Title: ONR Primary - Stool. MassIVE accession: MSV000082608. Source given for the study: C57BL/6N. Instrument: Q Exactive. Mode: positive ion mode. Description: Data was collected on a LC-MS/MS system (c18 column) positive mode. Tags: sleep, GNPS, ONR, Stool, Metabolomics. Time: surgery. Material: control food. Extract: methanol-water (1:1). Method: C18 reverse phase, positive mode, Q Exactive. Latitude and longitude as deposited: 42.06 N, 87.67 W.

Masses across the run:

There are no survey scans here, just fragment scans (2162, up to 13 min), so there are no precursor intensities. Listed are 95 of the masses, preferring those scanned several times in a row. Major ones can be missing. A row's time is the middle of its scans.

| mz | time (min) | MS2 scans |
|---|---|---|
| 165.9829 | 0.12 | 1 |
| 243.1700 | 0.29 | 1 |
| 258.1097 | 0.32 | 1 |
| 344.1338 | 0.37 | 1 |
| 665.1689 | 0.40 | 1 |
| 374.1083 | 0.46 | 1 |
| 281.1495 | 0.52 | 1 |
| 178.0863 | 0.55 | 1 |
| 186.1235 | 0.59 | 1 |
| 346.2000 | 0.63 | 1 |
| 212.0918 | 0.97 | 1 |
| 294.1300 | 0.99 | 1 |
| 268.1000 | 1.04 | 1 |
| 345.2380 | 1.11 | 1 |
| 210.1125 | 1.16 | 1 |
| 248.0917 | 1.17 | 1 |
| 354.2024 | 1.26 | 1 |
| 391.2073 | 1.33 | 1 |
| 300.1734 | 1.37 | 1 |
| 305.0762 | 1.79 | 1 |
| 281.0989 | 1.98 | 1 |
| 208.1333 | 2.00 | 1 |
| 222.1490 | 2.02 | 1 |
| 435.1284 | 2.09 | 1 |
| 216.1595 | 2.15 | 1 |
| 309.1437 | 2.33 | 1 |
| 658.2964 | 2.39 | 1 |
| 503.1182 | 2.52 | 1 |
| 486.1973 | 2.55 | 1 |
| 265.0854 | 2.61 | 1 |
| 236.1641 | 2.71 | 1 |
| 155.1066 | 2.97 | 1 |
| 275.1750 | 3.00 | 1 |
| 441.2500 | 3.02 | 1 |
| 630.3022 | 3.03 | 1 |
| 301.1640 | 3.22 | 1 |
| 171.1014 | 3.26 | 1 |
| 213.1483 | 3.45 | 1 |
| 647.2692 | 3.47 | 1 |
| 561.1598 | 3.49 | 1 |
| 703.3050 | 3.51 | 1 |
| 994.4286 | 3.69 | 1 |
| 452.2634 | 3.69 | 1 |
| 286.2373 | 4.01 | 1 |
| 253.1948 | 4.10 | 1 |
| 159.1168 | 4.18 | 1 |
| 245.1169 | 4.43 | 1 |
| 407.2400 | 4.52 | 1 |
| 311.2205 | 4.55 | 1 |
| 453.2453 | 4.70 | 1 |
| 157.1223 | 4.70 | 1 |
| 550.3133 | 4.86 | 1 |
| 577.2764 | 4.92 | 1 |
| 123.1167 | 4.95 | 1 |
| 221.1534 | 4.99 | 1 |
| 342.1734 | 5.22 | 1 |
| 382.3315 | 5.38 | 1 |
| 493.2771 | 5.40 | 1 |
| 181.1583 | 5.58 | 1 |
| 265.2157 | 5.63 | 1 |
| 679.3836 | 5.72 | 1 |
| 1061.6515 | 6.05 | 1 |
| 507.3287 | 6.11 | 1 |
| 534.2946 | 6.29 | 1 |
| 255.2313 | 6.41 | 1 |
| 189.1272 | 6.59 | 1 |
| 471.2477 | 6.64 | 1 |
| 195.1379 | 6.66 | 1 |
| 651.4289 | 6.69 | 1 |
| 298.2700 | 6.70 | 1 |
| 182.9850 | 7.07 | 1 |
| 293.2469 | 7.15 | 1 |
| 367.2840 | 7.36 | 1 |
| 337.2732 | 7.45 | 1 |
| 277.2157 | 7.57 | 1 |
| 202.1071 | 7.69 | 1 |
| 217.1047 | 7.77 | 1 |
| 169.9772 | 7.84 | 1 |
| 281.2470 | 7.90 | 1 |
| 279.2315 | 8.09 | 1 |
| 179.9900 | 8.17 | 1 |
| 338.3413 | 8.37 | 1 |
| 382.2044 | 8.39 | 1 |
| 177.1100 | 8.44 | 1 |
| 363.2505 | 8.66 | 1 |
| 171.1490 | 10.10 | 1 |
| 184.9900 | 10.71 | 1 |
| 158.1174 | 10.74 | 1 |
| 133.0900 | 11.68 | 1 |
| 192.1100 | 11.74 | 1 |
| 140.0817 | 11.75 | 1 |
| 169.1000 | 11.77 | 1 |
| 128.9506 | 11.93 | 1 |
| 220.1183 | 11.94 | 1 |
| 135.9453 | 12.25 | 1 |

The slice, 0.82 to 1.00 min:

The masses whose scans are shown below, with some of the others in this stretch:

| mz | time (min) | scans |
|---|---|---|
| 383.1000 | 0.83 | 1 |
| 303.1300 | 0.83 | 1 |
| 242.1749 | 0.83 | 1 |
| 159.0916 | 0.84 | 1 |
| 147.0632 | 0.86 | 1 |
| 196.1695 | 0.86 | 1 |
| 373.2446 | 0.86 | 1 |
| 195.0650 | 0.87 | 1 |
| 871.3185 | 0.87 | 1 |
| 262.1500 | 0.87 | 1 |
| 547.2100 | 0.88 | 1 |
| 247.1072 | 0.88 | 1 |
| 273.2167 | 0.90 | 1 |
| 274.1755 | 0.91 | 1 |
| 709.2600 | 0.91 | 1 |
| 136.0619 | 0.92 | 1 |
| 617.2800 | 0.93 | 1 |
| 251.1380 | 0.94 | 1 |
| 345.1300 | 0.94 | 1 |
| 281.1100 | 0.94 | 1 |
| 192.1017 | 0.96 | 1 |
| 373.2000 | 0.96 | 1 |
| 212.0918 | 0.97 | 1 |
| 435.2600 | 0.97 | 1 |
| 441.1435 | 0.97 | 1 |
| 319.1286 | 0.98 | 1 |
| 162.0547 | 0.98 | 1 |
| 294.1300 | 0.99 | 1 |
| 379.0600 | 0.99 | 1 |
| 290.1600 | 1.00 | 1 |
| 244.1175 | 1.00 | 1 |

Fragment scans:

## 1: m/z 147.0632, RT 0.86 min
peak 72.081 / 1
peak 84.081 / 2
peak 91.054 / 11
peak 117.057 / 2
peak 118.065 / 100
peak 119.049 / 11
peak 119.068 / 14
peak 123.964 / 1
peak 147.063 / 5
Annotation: Unassigned.

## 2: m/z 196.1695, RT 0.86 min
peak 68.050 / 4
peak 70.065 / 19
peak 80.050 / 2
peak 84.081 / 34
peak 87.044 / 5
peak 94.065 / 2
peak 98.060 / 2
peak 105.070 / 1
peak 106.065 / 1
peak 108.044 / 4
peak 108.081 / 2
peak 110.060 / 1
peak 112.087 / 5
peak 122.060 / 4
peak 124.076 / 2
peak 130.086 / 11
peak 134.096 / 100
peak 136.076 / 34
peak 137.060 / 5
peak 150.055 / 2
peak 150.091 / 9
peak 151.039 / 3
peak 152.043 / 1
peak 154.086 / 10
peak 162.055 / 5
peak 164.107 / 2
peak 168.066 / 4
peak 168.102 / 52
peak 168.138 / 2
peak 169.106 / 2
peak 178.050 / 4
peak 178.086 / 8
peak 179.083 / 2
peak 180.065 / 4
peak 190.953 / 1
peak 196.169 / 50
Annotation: Ion C12H22NO+, likely [M+H]+ of C12H21NO; structure open.
Peak assignments:
- m/z 196.169 precursor
- m/z 134.096 C9H12N+
- m/z 84.081 C5H10N+
- m/z 70.065 C4H8N+
- m/z 68.050 C4H6N+

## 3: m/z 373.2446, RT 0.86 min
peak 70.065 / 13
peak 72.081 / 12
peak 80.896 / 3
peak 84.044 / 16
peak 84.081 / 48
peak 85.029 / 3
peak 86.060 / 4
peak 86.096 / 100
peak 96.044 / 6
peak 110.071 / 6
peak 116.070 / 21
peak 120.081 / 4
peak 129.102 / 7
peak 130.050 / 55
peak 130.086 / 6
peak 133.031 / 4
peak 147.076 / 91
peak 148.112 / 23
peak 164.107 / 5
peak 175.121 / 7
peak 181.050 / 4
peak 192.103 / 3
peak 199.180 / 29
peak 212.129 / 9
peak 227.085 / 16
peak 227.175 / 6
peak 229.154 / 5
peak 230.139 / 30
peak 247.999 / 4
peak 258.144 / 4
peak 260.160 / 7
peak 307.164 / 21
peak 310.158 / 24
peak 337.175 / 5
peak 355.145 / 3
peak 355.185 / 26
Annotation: Tentatively Ile-Ile-Gln, CCC(C)C(N)C(=O)NC(C(=O)NC(CCC(N)=O)C(=O)O)C(C)CC or a related isomer (C17H32N4O5, [M+H]+).
Peak assignments:
- m/z 260.160 C11H22N3O4+
- m/z 258.144 C11H20N3O4+
- m/z 230.139 C11H20NO4+
- m/z 229.154 C11H21N2O3+
- m/z 227.175 C12H23N2O2+
- m/z 199.180 C11H23N2O+
- m/z 164.107 C10H14NO+
- m/z 148.112 C10H14N+
- m/z 147.076 C5H11N2O3+
- m/z 130.086 C6H12NO2+
- m/z 130.050 C5H8NO3+
- m/z 129.102 C6H13N2O+
- m/z 116.070 C5H10NO2+
- m/z 110.071 C5H8N3+
- m/z 96.044 C5H6NO+
- m/z 86.096 C5H12N+
- m/z 84.081 C5H10N+
- m/z 84.044 C4H6NO+
- m/z 72.081 C4H10N+
- m/z 70.065 C4H8N+
Ranked candidates for C17H32N4O5 [M+H]+:
- Ile-Ile-Gln, CCC(C)C(N)C(=O)NC(C(=O)NC(CCC(N)=O)C(=O)O)C(C)CC (0.16)
- Ile-Leu-Gln, CCC(C)C(N)C(=O)NC(CC(C)C)C(=O)NC(CCC(N)=O)C(=O)O (0.05)
- Leu-Ile-Gln, CCC(C)C(NC(=O)C(N)CC(C)C)C(=O)NC(CCC(N)=O)C(=O)O (0.04)
- Leu-Leu-Gln, CC(C)CC(N)C(=O)NC(CC(C)C)C(=O)NC(CCC(N)=O)C(=O)O (0.04)
- not listed (0.71)

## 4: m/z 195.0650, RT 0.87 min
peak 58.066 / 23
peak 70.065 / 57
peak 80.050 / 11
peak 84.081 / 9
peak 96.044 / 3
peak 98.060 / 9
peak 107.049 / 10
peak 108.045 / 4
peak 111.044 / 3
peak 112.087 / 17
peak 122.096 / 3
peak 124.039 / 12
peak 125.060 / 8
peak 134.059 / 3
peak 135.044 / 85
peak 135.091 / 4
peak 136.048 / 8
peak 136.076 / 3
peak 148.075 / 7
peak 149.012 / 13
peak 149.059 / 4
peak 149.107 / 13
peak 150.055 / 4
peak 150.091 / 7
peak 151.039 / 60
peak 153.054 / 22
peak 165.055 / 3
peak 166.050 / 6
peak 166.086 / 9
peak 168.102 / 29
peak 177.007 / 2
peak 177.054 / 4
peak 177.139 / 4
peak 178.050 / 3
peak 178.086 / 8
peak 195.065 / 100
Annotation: Neutral losses: C2H2O to 153.054, C2H4O2 to 135.044. Low-mass fragments fit 153.054 C8H9O3+, 125.060 C7H9O2+, 124.039 C6H6NO2+, 112.087 C5H10N3+, 107.049 C7H7O+, 58.066 C3H8N+.

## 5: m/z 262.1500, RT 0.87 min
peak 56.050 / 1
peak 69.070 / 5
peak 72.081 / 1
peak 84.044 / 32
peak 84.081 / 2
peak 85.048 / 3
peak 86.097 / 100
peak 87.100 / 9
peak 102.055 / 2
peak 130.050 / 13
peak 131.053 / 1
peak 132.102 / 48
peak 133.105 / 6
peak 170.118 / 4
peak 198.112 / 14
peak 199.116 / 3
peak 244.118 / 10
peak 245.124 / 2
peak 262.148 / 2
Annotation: Unknown.

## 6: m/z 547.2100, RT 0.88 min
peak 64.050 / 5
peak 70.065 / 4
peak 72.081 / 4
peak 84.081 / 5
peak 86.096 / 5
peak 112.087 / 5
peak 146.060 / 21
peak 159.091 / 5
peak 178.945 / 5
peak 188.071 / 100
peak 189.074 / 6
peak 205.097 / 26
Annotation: Low-mass fragments fit 159.091 C10H11N2+, 86.096 C5H12N+.

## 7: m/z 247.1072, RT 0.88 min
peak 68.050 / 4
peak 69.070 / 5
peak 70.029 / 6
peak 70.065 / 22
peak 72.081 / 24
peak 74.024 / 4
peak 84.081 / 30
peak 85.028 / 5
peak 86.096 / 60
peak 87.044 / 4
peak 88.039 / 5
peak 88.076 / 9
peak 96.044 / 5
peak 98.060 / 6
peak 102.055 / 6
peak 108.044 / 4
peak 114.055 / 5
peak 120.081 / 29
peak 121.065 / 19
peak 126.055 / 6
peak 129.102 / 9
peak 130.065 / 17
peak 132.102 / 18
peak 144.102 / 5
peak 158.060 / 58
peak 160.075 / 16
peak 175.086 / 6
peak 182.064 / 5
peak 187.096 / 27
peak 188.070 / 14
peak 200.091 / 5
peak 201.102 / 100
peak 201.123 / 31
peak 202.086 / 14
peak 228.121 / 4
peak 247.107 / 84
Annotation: Ion C13H15N2O3+, likely [M+H]+ of C13H14N2O3; structure open.
Peak assignments:
- m/z 247.107 precursor
- m/z 202.086 C12H12NO2+ loss of CH3NO
- m/z 201.102 C12H13N2O+ loss of CH2O2
- m/z 188.070 C11H10NO2+ loss of C2H5NO
- m/z 175.086 C10H11N2O+ loss of C3H4O2
- m/z 160.075 C10H10NO+ loss of C3H5NO2
- m/z 158.060 C10H8NO+ loss of C3H7NO2
- m/z 130.065 C9H8N+
- m/z 126.055 C6H8NO2+
- m/z 121.065 C8H9O+
- m/z 120.081 C8H10N+
- m/z 114.055 C5H8NO2+
- m/z 102.055 C4H8NO2+
- m/z 98.060 C5H8NO+
- m/z 96.044 C5H6NO+
- m/z 88.076 C4H10NO+
- m/z 88.039 C3H6NO2+
- m/z 85.028 C4H5O2+
- m/z 84.081 C5H10N+
- m/z 74.024 C2H4NO2+
- m/z 72.081 C4H10N+
- m/z 70.065 C4H8N+
- m/z 70.029 C3H4NO+
- m/z 69.070 C5H9+
- m/z 68.050 C4H6N+

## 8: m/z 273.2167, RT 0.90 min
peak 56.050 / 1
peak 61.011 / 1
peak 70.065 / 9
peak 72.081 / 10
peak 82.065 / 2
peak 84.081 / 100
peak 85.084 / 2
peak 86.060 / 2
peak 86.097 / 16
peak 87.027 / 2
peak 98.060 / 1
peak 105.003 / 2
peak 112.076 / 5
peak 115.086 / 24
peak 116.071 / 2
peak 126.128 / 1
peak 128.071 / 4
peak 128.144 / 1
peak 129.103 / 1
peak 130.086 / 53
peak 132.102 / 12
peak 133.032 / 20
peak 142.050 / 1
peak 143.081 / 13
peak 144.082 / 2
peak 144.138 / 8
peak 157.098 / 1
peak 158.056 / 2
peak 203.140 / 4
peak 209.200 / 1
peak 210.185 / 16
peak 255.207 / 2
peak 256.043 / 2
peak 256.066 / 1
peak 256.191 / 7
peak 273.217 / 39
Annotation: Ion C14H29N2O3+, likely [M+H]+ of C14H28N2O3; structure open. Likely class: Carboxylic acids and derivatives.
Peak assignments:
- m/z 273.217 precursor
- m/z 256.191 C14H26NO3+ loss of NH3
- m/z 210.185 C13H24NO+ loss of CH5NO2
- m/z 144.138 C8H18NO+
- m/z 143.081 C6H11N2O2+
- m/z 132.102 C6H14NO2+
- m/z 130.086 C6H12NO2+
- m/z 128.071 C6H10NO2+
- m/z 115.086 C5H11N2O+
- m/z 112.076 C6H10NO+
- m/z 86.097 C5H12N+
- m/z 84.081 C5H10N+
- m/z 72.081 C4H10N+
- m/z 70.065 C4H8N+

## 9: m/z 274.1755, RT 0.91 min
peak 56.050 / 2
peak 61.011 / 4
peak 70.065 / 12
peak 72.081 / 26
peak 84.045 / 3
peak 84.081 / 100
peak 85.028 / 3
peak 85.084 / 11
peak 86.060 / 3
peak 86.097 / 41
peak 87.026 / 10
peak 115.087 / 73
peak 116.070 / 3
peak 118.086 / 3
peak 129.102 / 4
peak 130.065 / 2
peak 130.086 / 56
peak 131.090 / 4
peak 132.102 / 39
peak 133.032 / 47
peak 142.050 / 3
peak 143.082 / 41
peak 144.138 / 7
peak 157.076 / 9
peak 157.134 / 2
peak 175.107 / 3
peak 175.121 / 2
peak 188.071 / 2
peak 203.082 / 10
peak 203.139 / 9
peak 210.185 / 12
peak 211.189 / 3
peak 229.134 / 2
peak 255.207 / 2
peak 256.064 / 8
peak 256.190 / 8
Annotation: Ion C12H24N3O4+, likely [M+H]+ of C12H23N3O4; structure open.
Peak assignments:
- m/z 203.139 C9H19N2O3+ loss of C3H5NO
- m/z 157.076 C10H9N2+
- m/z 144.138 C8H18NO+
- m/z 143.082 C6H11N2O2+
- m/z 132.102 C6H14NO2+
- m/z 130.086 C6H12NO2+
- m/z 115.087 C5H11N2O+
- m/z 86.097 C5H12N+
- m/z 84.081 C5H10N+
- m/z 72.081 C4H10N+
- m/z 70.065 C4H8N+
Ranked candidates for C12H23N3O4 [M+H]+:
- Ala-Ala-Leu, CC(C)CC(NC(=O)C(C)NC(=O)C(C)N)C(=O)O (0.07)
- Ala-Ala-Ile, CCC(C)C(NC(=O)C(C)NC(=O)C(C)N)C(=O)O (0.03)
- not listed (0.90)

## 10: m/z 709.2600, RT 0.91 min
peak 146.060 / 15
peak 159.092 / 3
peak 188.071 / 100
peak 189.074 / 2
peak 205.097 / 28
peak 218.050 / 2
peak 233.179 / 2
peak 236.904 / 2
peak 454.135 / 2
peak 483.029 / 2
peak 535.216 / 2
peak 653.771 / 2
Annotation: Ranked ion formulas (unconfirmed): C36H41N2O13+, score 0.13.

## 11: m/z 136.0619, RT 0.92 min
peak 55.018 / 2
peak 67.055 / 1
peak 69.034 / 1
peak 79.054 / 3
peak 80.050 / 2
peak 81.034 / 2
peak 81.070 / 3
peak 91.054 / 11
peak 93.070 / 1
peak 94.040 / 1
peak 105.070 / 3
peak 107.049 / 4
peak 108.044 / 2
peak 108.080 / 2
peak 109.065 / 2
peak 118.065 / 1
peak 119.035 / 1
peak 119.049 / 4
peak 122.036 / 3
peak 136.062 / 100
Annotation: Best ion formula, uncertain: C5H6N5+.

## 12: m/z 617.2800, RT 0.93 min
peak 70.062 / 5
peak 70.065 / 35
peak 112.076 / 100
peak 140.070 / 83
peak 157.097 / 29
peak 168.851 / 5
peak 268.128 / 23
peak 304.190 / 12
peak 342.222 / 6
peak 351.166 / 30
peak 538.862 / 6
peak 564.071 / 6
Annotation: Ion C25H41N6O12+, likely [M+H]+ of C25H40N6O12; structure open. Likely class: Polypeptides.
Peak assignments:
- m/z 304.190 C18H26NO3+
- m/z 268.128 C12H18N3O4+
- m/z 157.097 C7H13N2O2+
- m/z 140.070 C7H10NO2+
- m/z 112.076 C6H10NO+
- m/z 70.065 C4H8N+
Ranked candidates for C25H40N6O12 [M+H]+:
- CC(=O)N1CCCC1C(=O)NC(CCC(N)=O)C(=O)NC(C(=O)NC(CCC(=O)O)C(=O)NC(C(=O)O)C(C)O)C(C)O (in silico) (0.19)
- not listed (0.81)

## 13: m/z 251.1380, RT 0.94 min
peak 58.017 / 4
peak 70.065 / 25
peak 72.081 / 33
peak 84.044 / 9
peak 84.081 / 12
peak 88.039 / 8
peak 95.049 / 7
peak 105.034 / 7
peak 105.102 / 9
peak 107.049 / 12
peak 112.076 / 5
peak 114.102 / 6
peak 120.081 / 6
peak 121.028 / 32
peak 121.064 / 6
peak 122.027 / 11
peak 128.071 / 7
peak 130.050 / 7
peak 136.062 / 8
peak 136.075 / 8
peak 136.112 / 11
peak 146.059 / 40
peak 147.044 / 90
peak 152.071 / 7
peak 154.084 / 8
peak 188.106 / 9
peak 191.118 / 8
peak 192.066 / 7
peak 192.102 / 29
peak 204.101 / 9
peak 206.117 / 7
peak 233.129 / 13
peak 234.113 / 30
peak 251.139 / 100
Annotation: Ion C13H19N2O3+, likely [M+H]+ of C13H18N2O3; structure open.
Peak assignments:
- m/z 251.139 precursor
- m/z 234.113 C13H16NO3+ loss of NH3
- m/z 233.129 C13H17N2O2+ loss of H2O
- m/z 206.117 C12H16NO2+ loss of CH3NO
- m/z 204.101 C12H14NO2+ loss of CH5NO
- m/z 192.102 C11H14NO2+ loss of C2H5NO
- m/z 192.066 C10H10NO3+ loss of C3H9N
- m/z 191.118 C11H15N2O+ loss of C2H4O2
- m/z 188.106 C12H14NO+ loss of CH5NO2
- m/z 152.071 C8H10NO2+ loss of C5H9NO
- m/z 147.044 C9H7O2+
- m/z 146.059 C9H8NO+
- m/z 136.112 C9H14N+
- m/z 136.075 C8H10NO+
- m/z 130.050 C5H8NO3+
- m/z 128.071 C6H10NO2+
- m/z 121.064 C8H9O+
- m/z 121.028 C7H5O2+
- m/z 120.081 C8H10N+
- m/z 112.076 C6H10NO+
- m/z 107.049 C7H7O+
- m/z 105.102 C4H13N2O+
- m/z 105.034 C7H5O+
- m/z 95.049 C6H7O+
- m/z 88.039 C3H6NO2+
- m/z 84.081 C5H10N+
- m/z 84.044 C4H6NO+
- m/z 72.081 C4H10N+
- m/z 70.065 C4H8N+

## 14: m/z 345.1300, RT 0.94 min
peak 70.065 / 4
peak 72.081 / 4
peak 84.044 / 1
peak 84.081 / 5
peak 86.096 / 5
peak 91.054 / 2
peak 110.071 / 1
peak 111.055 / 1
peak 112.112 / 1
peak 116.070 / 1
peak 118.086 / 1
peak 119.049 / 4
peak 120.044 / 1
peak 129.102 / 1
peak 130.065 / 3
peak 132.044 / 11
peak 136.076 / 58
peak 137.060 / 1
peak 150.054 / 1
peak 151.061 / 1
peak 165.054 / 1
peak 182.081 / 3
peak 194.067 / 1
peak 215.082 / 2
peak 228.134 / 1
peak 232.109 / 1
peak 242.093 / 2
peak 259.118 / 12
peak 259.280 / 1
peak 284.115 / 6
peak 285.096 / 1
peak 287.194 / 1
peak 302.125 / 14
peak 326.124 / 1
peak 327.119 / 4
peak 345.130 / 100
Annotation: Neutral losses: HNCO to 302.125. Low-mass fragments fit 136.076 C8H10NO+, 130.065 C9H8N+, 86.096 C5H12N+, 84.081 C5H10N+, 72.081 C4H10N+, 70.065 C4H8N+. Often a marker: 136.076 (tyrosine immonium); isomers are possible. Ranked ion formulas (unconfirmed): C15H25N2O3S2+, score 0.31.

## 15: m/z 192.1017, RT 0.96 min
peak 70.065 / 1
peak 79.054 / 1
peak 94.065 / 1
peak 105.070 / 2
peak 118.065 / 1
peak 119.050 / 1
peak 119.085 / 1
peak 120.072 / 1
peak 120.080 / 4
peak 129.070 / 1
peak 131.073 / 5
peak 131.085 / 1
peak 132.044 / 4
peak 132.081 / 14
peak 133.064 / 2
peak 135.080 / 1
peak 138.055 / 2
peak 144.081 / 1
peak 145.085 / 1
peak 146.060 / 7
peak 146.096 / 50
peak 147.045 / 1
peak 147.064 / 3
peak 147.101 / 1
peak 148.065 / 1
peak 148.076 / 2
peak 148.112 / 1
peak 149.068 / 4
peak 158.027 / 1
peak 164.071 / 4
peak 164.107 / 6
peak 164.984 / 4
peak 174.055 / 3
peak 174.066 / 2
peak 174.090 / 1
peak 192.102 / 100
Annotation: Composition C11H14NO2+; not identified further.
Peak assignments:
- m/z 192.102 precursor
- m/z 164.107 C10H14NO+ loss of CO
- m/z 164.071 C9H10NO2+ loss of C2H4
- m/z 148.076 C9H10NO+ loss of C2H4O
- m/z 146.096 C10H12N+ loss of CH2O2
- m/z 146.060 C9H8NO+ loss of C2H6O
- m/z 138.055 C7H8NO2+ loss of C4H6
- m/z 133.064 C9H9O+ loss of C2H5NO
- m/z 132.081 C9H10N+ loss of C2H4O2
- m/z 132.044 C8H6NO+ loss of C3H8O
- m/z 131.073 C9H9N+•
- m/z 120.080 C8H10N+ loss of C3H4O2
- m/z 105.070 C8H9+ loss of C3H5NO2

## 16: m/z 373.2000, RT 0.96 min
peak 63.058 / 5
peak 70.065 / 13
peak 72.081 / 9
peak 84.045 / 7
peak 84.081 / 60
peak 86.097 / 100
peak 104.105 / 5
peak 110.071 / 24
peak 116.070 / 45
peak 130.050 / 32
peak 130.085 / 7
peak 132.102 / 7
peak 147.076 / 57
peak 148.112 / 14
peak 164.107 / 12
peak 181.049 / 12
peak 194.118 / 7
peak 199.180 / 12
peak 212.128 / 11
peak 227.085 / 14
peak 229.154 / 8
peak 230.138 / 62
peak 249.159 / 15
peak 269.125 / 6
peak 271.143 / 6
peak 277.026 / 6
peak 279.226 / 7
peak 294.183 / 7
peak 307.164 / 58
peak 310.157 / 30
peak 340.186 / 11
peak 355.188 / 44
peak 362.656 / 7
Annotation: Low-mass fragments fit 164.107 C10H14NO+, 148.112 C10H14N+, 147.076 C5H11N2O3+, 132.102 C6H14NO2+, 130.050 C5H8NO3+, 116.070 C5H10NO2+, 110.071 C5H8N3+, 86.097 C5H12N+, 84.081 C5H10N+, 84.045 C4H6NO+, 72.081 C4H10N+, 70.065 C4H8N+. Often a marker: 110.071 (histidine immonium), 86.097 (leucine or isoleucine immonium), 84.081 (lysine or pipecolate immonium); isomers are possible.

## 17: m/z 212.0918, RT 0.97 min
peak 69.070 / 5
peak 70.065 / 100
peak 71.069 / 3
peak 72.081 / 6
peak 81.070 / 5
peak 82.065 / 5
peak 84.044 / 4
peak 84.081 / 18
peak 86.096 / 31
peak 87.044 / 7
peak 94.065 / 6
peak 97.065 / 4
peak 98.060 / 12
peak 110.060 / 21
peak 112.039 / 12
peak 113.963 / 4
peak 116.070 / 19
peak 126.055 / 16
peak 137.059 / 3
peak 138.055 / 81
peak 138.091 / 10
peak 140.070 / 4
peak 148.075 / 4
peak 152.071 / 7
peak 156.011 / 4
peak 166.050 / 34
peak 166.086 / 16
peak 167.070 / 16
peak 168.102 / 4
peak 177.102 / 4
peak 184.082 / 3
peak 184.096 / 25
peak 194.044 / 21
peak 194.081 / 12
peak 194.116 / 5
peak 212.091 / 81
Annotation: Ion C10H14NO4+, likely [M+H]+ of C10H13NO4; structure open.
Peak assignments:
- m/z 212.091 precursor
- m/z 194.081 C10H12NO3+ loss of H2O
- m/z 184.096 C9H14NO3+ loss of CO
- m/z 167.070 C9H11O3+ loss of CH3NO
- m/z 166.086 C9H12NO2+ loss of CH2O2
- m/z 166.050 C8H8NO3+ loss of C2H6O
- m/z 152.071 C8H10NO2+ loss of C2H4O2
- m/z 138.091 C8H12NO+ loss of C2H2O3
- m/z 138.055 C7H8NO2+ loss of C3H6O2
- m/z 126.055 C6H8NO2+ loss of C4H6O2
- m/z 116.070 C5H10NO2+ loss of C5H4O2
- m/z 112.039 C5H6NO2+
- m/z 110.060 C6H8NO+
- m/z 98.060 C5H8NO+
- m/z 94.065 C6H8N+
- m/z 87.044 C4H7O2+
- m/z 84.081 C5H10N+
- m/z 84.044 C4H6NO+
- m/z 82.065 C5H8N+
- m/z 81.070 C6H9+
- m/z 72.081 C4H10N+
- m/z 70.065 C4H8N+
- m/z 69.070 C5H9+

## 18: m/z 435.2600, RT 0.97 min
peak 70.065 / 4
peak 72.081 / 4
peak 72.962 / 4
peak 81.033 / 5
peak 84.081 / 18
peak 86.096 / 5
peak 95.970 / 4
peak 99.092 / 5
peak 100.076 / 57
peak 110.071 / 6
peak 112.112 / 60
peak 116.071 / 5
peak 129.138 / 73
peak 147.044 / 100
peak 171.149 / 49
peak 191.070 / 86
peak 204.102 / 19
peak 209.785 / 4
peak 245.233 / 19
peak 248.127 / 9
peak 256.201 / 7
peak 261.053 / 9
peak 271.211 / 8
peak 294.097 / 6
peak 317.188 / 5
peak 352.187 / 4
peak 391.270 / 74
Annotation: Ion C22H35N4O5+, likely [M+H]+ of C22H34N4O5; structure open. Likely class: Cinnamic acids and derivatives.
Peak assignments:
- m/z 391.270 C21H35N4O3+ loss of CO2
- m/z 352.187 C17H26N3O5+ loss of C5H9N
- m/z 256.201 C13H26N3O2+
- m/z 248.127 C14H18NO3+
- m/z 245.233 C12H29N4O+
- m/z 204.102 C12H14NO2+
- m/z 191.070 C11H11O3+
- m/z 171.149 C9H19N2O+
- m/z 147.044 C9H7O2+
- m/z 129.138 C7H17N2+
- m/z 116.071 C5H10NO2+
- m/z 112.112 C7H14N+
- m/z 110.071 C5H8N3+
- m/z 100.076 C5H10NO+
- m/z 99.092 C5H11N2+
- m/z 86.096 C5H12N+
- m/z 84.081 C5H10N+
- m/z 81.033 C5H5O+
- m/z 72.081 C4H10N+
- m/z 70.065 C4H8N+
Ranked candidates for C22H34N4O5 [M+H]+:
- NCCCN(CCCCNCCCNC(=O)CC(=O)O)C(=O)C=Cc1ccc(O)cc1 (in silico) (0.09)
- O=C(O)CC(=O)NCCCNCCCCNCCCNC(=O)C=Cc1ccc(O)cc1 (in silico) (0.05)
- not listed (0.86)

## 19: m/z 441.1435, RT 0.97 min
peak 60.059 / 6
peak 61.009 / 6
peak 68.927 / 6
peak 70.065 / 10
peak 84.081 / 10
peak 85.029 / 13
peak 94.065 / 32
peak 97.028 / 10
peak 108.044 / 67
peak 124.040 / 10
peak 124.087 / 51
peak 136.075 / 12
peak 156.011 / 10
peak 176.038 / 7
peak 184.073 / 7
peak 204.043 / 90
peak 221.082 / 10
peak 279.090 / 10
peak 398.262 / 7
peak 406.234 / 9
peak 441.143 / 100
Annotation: [M+H]+ of C18H24N4O7S; best candidate, uncertain: Cc1cc(C)nc(NS(=O)(=O)c2ccc(NC3OC(CO)C(O)C(O)C3O)cc2)n1. Likely class: Benzene and substituted derivatives.
Peak assignments:
- m/z 441.143 precursor
- m/z 279.090 C12H15N4O2S+
- m/z 221.082 C13H9N4+
- m/z 176.038 C6H10NO3S+
- m/z 156.011 C6H6NO2S+
- m/z 136.075 C8H10NO+
- m/z 124.087 C6H10N3+
- m/z 124.040 C6H6NO2+
- m/z 108.044 C6H6NO+
- m/z 97.028 C5H5O2+
- m/z 94.065 C6H8N+
- m/z 85.029 C4H5O2+
- m/z 84.081 C5H10N+
- m/z 70.065 C4H8N+
Ranked candidates for C18H24N4O7S [M+H]+:
- Cc1cc(C)nc(NS(=O)(=O)c2ccc(NC3OC(CO)C(O)C(O)C3O)cc2)n1 (0.69)
- not listed (0.31)

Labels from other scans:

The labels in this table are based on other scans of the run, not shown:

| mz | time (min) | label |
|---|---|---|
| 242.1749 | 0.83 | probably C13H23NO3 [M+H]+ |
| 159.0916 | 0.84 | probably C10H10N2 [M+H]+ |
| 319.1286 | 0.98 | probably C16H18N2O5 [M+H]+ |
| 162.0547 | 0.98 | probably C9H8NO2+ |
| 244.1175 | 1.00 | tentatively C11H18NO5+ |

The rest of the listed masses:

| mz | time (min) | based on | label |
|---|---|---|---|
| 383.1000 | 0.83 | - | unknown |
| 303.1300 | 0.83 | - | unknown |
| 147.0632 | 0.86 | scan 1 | unknown |
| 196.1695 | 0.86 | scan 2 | probably C12H21NO [M+H]+ |
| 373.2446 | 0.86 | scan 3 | tentatively Ile-Ile-Gln or an isomer, C17H32N4O5 [M+H]+ |
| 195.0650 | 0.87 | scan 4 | unknown |
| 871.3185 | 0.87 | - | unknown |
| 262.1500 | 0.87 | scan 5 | unknown |
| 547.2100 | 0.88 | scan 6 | unknown |
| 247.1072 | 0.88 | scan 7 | probably C13H14N2O3 [M+H]+ |
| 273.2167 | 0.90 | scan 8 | probably C14H28N2O3 [M+H]+ |
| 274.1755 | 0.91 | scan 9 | probably C12H23N3O4 [M+H]+ |
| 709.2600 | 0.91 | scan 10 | unknown |
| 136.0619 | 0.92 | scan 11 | tentatively C5H6N5+ |
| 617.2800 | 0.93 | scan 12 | probably C25H40N6O12 [M+H]+ |
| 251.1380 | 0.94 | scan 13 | probably C13H18N2O3 [M+H]+ |
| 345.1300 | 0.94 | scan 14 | unknown |
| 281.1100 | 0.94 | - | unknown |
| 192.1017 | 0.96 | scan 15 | C11H14NO2+ |
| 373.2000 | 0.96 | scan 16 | unknown |
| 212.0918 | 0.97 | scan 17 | probably C10H13NO4 [M+H]+ |
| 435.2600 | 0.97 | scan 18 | probably C22H34N4O5 [M+H]+ |
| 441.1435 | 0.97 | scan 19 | tentatively Cc1cc(C)nc(NS(=O)(=O)c2ccc(NC3OC(CO)C(O)C(O)C3O)cc2)n1, C18H24N4O7S [M+H]+ |
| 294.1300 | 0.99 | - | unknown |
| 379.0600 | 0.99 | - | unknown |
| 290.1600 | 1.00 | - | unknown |